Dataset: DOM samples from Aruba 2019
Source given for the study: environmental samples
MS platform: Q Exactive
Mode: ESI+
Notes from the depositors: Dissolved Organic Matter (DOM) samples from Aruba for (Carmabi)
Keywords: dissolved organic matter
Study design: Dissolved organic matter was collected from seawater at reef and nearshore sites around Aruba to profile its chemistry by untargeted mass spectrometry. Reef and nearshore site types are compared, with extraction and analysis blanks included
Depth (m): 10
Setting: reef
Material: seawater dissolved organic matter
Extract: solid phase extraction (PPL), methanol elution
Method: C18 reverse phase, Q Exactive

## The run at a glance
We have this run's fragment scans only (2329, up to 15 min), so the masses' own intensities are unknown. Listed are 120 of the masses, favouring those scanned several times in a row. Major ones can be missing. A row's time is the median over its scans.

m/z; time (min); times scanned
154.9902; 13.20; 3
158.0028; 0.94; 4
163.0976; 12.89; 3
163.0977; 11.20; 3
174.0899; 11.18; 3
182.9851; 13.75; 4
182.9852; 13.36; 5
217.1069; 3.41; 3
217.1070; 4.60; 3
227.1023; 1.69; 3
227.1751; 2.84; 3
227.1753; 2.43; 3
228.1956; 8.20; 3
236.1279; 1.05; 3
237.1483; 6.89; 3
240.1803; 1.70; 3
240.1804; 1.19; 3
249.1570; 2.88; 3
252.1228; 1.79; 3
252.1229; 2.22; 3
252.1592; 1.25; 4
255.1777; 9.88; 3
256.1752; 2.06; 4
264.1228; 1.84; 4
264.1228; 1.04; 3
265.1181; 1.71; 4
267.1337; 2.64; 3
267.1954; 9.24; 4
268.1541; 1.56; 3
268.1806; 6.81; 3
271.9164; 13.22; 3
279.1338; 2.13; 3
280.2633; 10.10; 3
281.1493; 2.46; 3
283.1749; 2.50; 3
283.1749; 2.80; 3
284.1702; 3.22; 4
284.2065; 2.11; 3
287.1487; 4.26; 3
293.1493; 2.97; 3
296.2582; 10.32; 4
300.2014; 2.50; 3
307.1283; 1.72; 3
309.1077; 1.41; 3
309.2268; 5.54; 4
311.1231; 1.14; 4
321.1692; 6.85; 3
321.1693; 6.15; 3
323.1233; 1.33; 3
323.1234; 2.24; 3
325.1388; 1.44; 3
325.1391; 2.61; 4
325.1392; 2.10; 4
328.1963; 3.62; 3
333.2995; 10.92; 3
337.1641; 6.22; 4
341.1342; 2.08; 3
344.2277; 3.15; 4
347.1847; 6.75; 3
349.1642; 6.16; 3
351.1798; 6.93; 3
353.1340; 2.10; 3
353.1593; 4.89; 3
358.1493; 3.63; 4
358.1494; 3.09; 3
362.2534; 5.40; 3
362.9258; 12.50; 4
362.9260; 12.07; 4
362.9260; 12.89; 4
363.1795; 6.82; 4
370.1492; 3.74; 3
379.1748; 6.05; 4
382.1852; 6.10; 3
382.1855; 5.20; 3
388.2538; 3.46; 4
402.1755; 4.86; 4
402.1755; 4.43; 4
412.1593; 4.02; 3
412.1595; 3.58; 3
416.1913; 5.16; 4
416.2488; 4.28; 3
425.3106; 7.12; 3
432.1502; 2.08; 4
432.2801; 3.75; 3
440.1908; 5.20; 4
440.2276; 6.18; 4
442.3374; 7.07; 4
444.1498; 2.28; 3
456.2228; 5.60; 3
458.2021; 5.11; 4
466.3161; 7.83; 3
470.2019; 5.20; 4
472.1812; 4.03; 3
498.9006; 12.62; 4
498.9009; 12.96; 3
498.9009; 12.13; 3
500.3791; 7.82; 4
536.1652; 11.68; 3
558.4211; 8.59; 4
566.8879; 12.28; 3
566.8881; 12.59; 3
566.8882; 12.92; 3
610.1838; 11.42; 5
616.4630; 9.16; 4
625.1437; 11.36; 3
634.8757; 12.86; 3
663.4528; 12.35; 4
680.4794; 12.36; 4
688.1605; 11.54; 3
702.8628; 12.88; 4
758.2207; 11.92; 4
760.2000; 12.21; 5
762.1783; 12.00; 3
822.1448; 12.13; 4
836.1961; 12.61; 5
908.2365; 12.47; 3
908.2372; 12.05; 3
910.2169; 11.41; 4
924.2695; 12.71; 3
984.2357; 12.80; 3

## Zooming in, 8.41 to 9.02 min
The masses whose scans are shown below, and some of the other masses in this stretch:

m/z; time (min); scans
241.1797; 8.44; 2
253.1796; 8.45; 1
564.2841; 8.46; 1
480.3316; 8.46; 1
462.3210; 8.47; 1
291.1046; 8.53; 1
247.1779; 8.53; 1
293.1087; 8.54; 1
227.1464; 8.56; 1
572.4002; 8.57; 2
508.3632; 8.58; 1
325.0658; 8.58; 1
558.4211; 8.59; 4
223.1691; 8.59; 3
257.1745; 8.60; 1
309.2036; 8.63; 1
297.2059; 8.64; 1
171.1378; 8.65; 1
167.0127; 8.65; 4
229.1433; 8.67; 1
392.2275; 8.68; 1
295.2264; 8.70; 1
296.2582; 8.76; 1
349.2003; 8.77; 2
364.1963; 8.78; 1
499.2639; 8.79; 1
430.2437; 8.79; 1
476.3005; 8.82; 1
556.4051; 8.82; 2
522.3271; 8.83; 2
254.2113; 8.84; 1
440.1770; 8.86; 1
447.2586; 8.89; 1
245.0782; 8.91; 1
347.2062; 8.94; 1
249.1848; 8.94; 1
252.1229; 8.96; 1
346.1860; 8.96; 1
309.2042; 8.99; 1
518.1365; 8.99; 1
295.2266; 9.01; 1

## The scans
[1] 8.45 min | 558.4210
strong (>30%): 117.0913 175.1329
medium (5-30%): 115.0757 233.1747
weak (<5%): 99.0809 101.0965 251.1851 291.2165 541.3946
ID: Tentatively PPG (9), CC(O)COC(C)COC(C)COC(C)COC(C)COC(C)COC(C)COC(C)COC(C)CO (C27H56O10, [M+NH4]+). Estimated probability 0.67. Likely class: Organooxygen compounds.
Chance of each structure for C27H56O10 [M+NH4]+:
PPG (9), CC(O)COC(C)COC(C)COC(C)COC(C)COC(C)COC(C)COC(C)COC(C)CO, p=67%
none of these, p=33%
Fragment ions:
233.1747: C12H25O4+
175.1329: C9H19O3+
117.0913: C6H13O2+
115.0757: C6H11O2+
99.0809: C6H11O+

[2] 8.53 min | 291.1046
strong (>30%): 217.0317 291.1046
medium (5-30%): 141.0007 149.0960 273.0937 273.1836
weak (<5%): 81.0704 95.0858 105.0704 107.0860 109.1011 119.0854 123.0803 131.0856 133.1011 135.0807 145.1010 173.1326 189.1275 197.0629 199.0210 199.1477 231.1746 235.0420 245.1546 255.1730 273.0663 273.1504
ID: Tentative composition C16H19O3S+. Estimated probability 0.79.
Fragment ions:
291.1046: C16H19O3S+ precursor
217.0317: C12H9O2S+ (loss of C4H10O)
197.0629: C10H13O2S+ (loss of C6H6O)
149.0960: C10H13O+
141.0007: C6H5O2S+
133.1011: C10H13+
123.0803: C8H11O+
119.0854: C9H11+
109.1011: C8H13+
107.0860: C8H11+
95.0858: C7H11+

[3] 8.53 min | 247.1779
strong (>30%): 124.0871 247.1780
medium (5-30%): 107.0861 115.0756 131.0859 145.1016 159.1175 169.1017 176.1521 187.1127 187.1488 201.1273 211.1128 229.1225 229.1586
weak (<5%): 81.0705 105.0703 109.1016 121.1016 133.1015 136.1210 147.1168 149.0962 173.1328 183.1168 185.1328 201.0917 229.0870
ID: By mass alone: 107.0861 C8H11+.

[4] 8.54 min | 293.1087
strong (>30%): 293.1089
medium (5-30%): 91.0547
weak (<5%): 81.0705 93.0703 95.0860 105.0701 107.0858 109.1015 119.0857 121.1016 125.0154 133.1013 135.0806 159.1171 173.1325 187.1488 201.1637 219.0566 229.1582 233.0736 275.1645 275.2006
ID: Tentative composition C19H18OP+.

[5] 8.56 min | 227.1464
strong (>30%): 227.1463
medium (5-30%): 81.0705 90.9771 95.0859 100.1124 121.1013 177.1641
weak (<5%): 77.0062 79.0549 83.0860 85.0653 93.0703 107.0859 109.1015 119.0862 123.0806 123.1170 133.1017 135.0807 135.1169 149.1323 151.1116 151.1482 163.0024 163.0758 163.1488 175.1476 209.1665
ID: Likely formula C13H22OS ([M+H]+, ion C13H23OS+). This scan alone may not settle the call. Estimated probability 0.82.
Fragment ions:
227.1463: C13H23OS+ precursor
177.1641: C13H21+ (loss of H2OS)
175.1476: C13H19+
163.1488: C12H19+ (loss of CH4OS)
151.1482: C11H19+ (loss of C2H4OS)
151.1116: C10H15O+ (loss of C3H8S)
149.1323: C11H17+ (loss of C2H6OS)
135.1169: C10H15+ (loss of C3H8OS)
135.0807: C9H11O+
133.1017: C10H13+
123.1170: C9H15+
123.0806: C8H11O+
121.1013: C9H13+
119.0862: C9H11+
109.1015: C8H13+
107.0859: C8H11+
95.0859: C7H11+
93.0703: C7H9+
85.0653: C5H9O+
83.0860: C6H11+
81.0705: C6H9+
79.0549: C6H7+
77.0062: C2H5OS+

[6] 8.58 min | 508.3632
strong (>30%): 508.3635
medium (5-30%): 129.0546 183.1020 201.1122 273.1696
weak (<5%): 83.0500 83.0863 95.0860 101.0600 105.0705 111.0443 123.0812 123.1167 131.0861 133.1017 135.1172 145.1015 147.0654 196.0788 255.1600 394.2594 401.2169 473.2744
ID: Tentative composition C29H50NO6+. This scan alone may not settle the call. Estimated probability 0.76.
Fragment ions:
508.3635: C29H50NO6+ precursor
394.2594: C22H36NO5+
273.1696: C14H25O5+
255.1600: C14H23O4+
201.1122: C10H17O4+
183.1020: C10H15O3+
147.0654: C6H11O4+
145.1015: C11H13+
135.1172: C10H15+
133.1017: C10H13+
131.0861: C10H11+
129.0546: C6H9O3+
123.1167: C9H15+
123.0812: C8H11O+
111.0443: C6H7O2+
105.0705: C8H9+
101.0600: C5H9O2+
95.0860: C7H11+
83.0863: C6H11+
83.0500: C5H7O+

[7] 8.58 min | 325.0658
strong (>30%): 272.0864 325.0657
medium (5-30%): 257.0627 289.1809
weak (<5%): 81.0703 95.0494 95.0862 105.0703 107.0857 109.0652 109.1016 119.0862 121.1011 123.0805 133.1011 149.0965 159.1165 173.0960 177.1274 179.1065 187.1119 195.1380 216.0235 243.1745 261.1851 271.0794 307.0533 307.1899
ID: Tentative composition C16H18ClO3S+. Estimated probability 0.61.
Fragment ions:
325.0657: C16H18ClO3S+ precursor
272.0864: C16H16O2S+•
271.0794: C16H15O2S+
257.0627: C15H13O2S+
121.1011: C9H13+
107.0857: C8H11+
81.0703: C6H9+

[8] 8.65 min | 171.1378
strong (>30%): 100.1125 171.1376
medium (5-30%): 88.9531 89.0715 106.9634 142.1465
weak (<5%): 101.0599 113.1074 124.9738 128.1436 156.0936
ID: Likely formula C10H18O2 ([M+H]+, ion C10H19O2+). Some main peaks are unassigned, so the spectrum may be mixed.

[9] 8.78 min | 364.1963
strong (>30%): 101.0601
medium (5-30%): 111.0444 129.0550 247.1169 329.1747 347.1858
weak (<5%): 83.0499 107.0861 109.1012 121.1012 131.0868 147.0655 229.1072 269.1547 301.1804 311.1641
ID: Likely formula C16H26O8 ([M+NH4]+, ion C16H30NO8+). Estimated probability 0.88.
Chance of each structure for C16H26O8 [M+NH4]+:
6-[4-(5-carboxypentanoyloxy)butoxy]-6-oxohexanoic acid, O=C(O)CCCCC(=O)OCCCCOC(=O)CCCCC(=O)O, p=11%
O=C(O)CCCCOC(=O)CCCCC(=O)OCCCCC(=O)O (in silico), p=5%
none of these, p=84%
Fragment ions:
147.0655: C6H11O4+
129.0550: C6H9O3+
111.0444: C6H7O2+
101.0601: C5H9O2+

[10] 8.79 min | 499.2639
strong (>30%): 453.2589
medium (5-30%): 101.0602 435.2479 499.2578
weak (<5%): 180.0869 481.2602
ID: Losses from the precursor: CH2O2 to 453.2589. Formula candidates: C24H39N2O9+ 0.53. If right, neutral C24H38N2O9, [M+H]+. Under C24H39N2O9+: assigned product ions: 453.2589 C23H37N2O7+, 101.0602 C5H9O2+.

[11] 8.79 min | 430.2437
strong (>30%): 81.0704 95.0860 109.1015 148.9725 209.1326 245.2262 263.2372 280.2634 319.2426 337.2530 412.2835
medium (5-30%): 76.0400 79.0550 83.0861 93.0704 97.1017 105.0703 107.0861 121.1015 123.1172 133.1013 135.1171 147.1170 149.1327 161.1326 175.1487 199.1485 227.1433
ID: Tentative composition C21H36NO8+. This spectrum alone may not be enough to confirm it. Estimated probability 0.55.
Fragment ions:
280.2634: C18H34NO+
263.2372: C18H31O+
245.2262: C18H29+
227.1433: C16H19O+
209.1326: C16H17+
199.1485: C15H19+
175.1487: C13H19+
161.1326: C12H17+
149.1327: C11H17+
147.1170: C11H15+
135.1171: C10H15+
133.1013: C10H13+
123.1172: C9H15+
121.1015: C9H13+
109.1015: C8H13+
107.0861: C8H11+
105.0703: C8H9+
97.1017: C7H13+
95.0860: C7H11+
93.0704: C7H9+
83.0861: C6H11+
81.0704: C6H9+
79.0550: C6H7+

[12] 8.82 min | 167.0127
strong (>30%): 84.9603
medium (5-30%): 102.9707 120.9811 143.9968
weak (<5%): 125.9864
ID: Reads as inorganic or metal-containing ion. Estimated probability 0.80.

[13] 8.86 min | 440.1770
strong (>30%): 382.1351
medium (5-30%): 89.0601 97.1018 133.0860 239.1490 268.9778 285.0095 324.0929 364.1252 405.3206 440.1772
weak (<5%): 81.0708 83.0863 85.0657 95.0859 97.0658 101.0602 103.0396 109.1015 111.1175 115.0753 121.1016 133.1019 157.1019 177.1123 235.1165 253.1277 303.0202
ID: By mass alone: 133.0860 C6H13O3+, 97.1018 C7H13+, 89.0601 C4H9O2+.

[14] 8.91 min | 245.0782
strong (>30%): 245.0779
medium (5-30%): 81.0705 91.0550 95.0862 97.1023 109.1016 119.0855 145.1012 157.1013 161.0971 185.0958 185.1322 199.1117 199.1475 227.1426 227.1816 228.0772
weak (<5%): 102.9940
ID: Likely formula C12H14O4 ([M+Na]+, ion C12H14NaO4+). Estimated probability 0.80.
Chance of each structure for C12H14O4 [M+Na]+:
dimecrotic acid, COc1ccc(C(C)=CC(=O)O)c(OC)c1, p=32%
5-oxo-5-phenylmethoxypentanoic acid, O=C(O)CCCC(=O)OCc1ccccc1, p=5%
none of these, p=63%
Fragment ions:
245.0779: C12H14NaO4+ precursor
161.0971: C11H13O+ (loss of CHNaO3)
119.0855: C9H11+
109.1016: C8H13+
95.0862: C7H11+
91.0550: C7H7+
81.0705: C6H9+

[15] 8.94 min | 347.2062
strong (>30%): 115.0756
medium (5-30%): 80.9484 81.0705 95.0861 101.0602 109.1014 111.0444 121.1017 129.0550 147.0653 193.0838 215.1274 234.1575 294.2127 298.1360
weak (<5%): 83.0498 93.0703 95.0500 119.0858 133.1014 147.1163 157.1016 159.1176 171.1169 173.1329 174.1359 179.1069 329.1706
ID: Likely formula C17H30O7 ([M+H]+, ion C17H31O7+). Estimated probability 0.86.
Fragment ions:
215.1274: C11H19O4+
179.1069: C11H15O2+
173.1329: C13H17+
171.1169: C13H15+
159.1176: C12H15+
147.0653: C6H11O4+
133.1014: C10H13+
129.0550: C6H9O3+
121.1017: C9H13+
119.0858: C9H11+
115.0756: C6H11O2+
111.0444: C6H7O2+
109.1014: C8H13+
101.0602: C5H9O2+
95.0861: C7H11+
95.0500: C6H7O+
83.0498: C5H7O+
81.0705: C6H9+

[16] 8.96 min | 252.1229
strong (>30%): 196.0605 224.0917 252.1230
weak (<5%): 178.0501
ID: [M+H]+ of C13H17NO4, probably CCOC(=O)c1cc(C(=O)OCC)c(C)nc1C. Estimated probability 0.73. Likely class: Pyridines and derivatives.
Chance of each structure for C13H17NO4 [M+H]+:
CCOC(=O)c1cc(C(=O)OCC)c(C)nc1C, p=73%
diethyl 2-ethylpyridine-3,5-dicarboxylate, CCOC(=O)c1cnc(CC)c(C(=O)OCC)c1, p=8%
none of these, p=19%
Fragment ions:
252.1230: C13H18NO4+ precursor
224.0917: C11H14NO4+ (loss of C2H4)
196.0605: C9H10NO4+ (loss of C4H8)

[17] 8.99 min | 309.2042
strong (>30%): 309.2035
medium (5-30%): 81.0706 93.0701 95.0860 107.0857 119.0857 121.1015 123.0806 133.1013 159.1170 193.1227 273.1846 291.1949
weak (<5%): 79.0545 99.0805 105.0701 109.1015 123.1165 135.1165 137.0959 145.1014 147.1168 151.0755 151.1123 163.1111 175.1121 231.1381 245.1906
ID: Losses from the precursor: H2O to 291.1949, 2 H2O to 273.1846. By mass alone: 147.1168 C11H15+, 137.0959 C9H13O+, 133.1013 C10H13+, 123.1165 C9H15+, 109.1015 C8H13+, 107.0857 C8H11+, 105.0701 C8H9+, 99.0805 C6H11O+, 95.0860 C7H11+, 93.0701 C7H9+, 79.0545 C6H7+.

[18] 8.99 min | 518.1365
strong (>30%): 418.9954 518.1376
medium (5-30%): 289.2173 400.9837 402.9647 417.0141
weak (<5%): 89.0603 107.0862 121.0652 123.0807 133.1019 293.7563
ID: By mass alone: 121.0652 C8H9O+, 107.0862 C8H11+, 89.0603 C4H9O2+.

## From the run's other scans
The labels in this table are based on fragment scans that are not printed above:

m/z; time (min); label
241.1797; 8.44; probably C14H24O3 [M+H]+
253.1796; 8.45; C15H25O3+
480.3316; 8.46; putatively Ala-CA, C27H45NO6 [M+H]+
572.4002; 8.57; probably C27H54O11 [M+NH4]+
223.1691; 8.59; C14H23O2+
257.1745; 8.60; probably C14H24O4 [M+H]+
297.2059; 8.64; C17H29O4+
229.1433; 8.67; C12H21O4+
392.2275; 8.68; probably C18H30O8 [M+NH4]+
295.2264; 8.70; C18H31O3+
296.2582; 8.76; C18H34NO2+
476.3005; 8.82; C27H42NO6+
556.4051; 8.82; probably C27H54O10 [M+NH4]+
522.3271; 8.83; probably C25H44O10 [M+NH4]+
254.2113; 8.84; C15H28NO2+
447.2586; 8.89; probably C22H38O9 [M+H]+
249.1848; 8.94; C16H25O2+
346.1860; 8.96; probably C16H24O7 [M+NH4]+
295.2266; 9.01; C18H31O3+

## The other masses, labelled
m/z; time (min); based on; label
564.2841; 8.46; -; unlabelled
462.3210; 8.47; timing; probably [M+H-H2O]+ of the molecule that gives 480.3316 (putatively Ala-CA)
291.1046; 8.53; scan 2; tentatively C16H19O3S+
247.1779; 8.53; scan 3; unlabelled
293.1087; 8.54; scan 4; tentatively C19H18OP+
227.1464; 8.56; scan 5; probably C13H22OS [M+H]+
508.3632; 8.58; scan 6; tentatively C29H50NO6+
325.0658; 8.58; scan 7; tentatively C16H18ClO3S+
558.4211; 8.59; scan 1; tentatively PPG (9), C27H56O10 [M+NH4]+, usually a lab contaminant
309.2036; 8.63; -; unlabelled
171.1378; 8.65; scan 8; probably C10H18O2 [M+H]+ (the spectrum may be mixed)
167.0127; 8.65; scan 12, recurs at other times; probably an inorganic or metal-containing ion (perhaps background, or a peak's tail)
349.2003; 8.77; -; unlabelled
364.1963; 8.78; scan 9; probably C16H26O8 [M+NH4]+
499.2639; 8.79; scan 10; unlabelled
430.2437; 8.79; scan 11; tentatively C21H36NO8+
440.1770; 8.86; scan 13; unlabelled
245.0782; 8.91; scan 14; probably C12H14O4 [M+Na]+
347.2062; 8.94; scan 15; probably C17H30O7 [M+H]+
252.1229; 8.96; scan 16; likely CCOC(=O)c1cc(C(=O)OCC)c(C)nc1C, C13H17NO4 [M+H]+
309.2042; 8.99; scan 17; unlabelled
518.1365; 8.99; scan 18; unlabelled

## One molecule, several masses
- At 8.46 min, 2 masses probably come from one molecule, putatively Ala-CA (C27H45NO6): 480.3316 [M+H]+ and 462.3210 [M+H-H2O]+.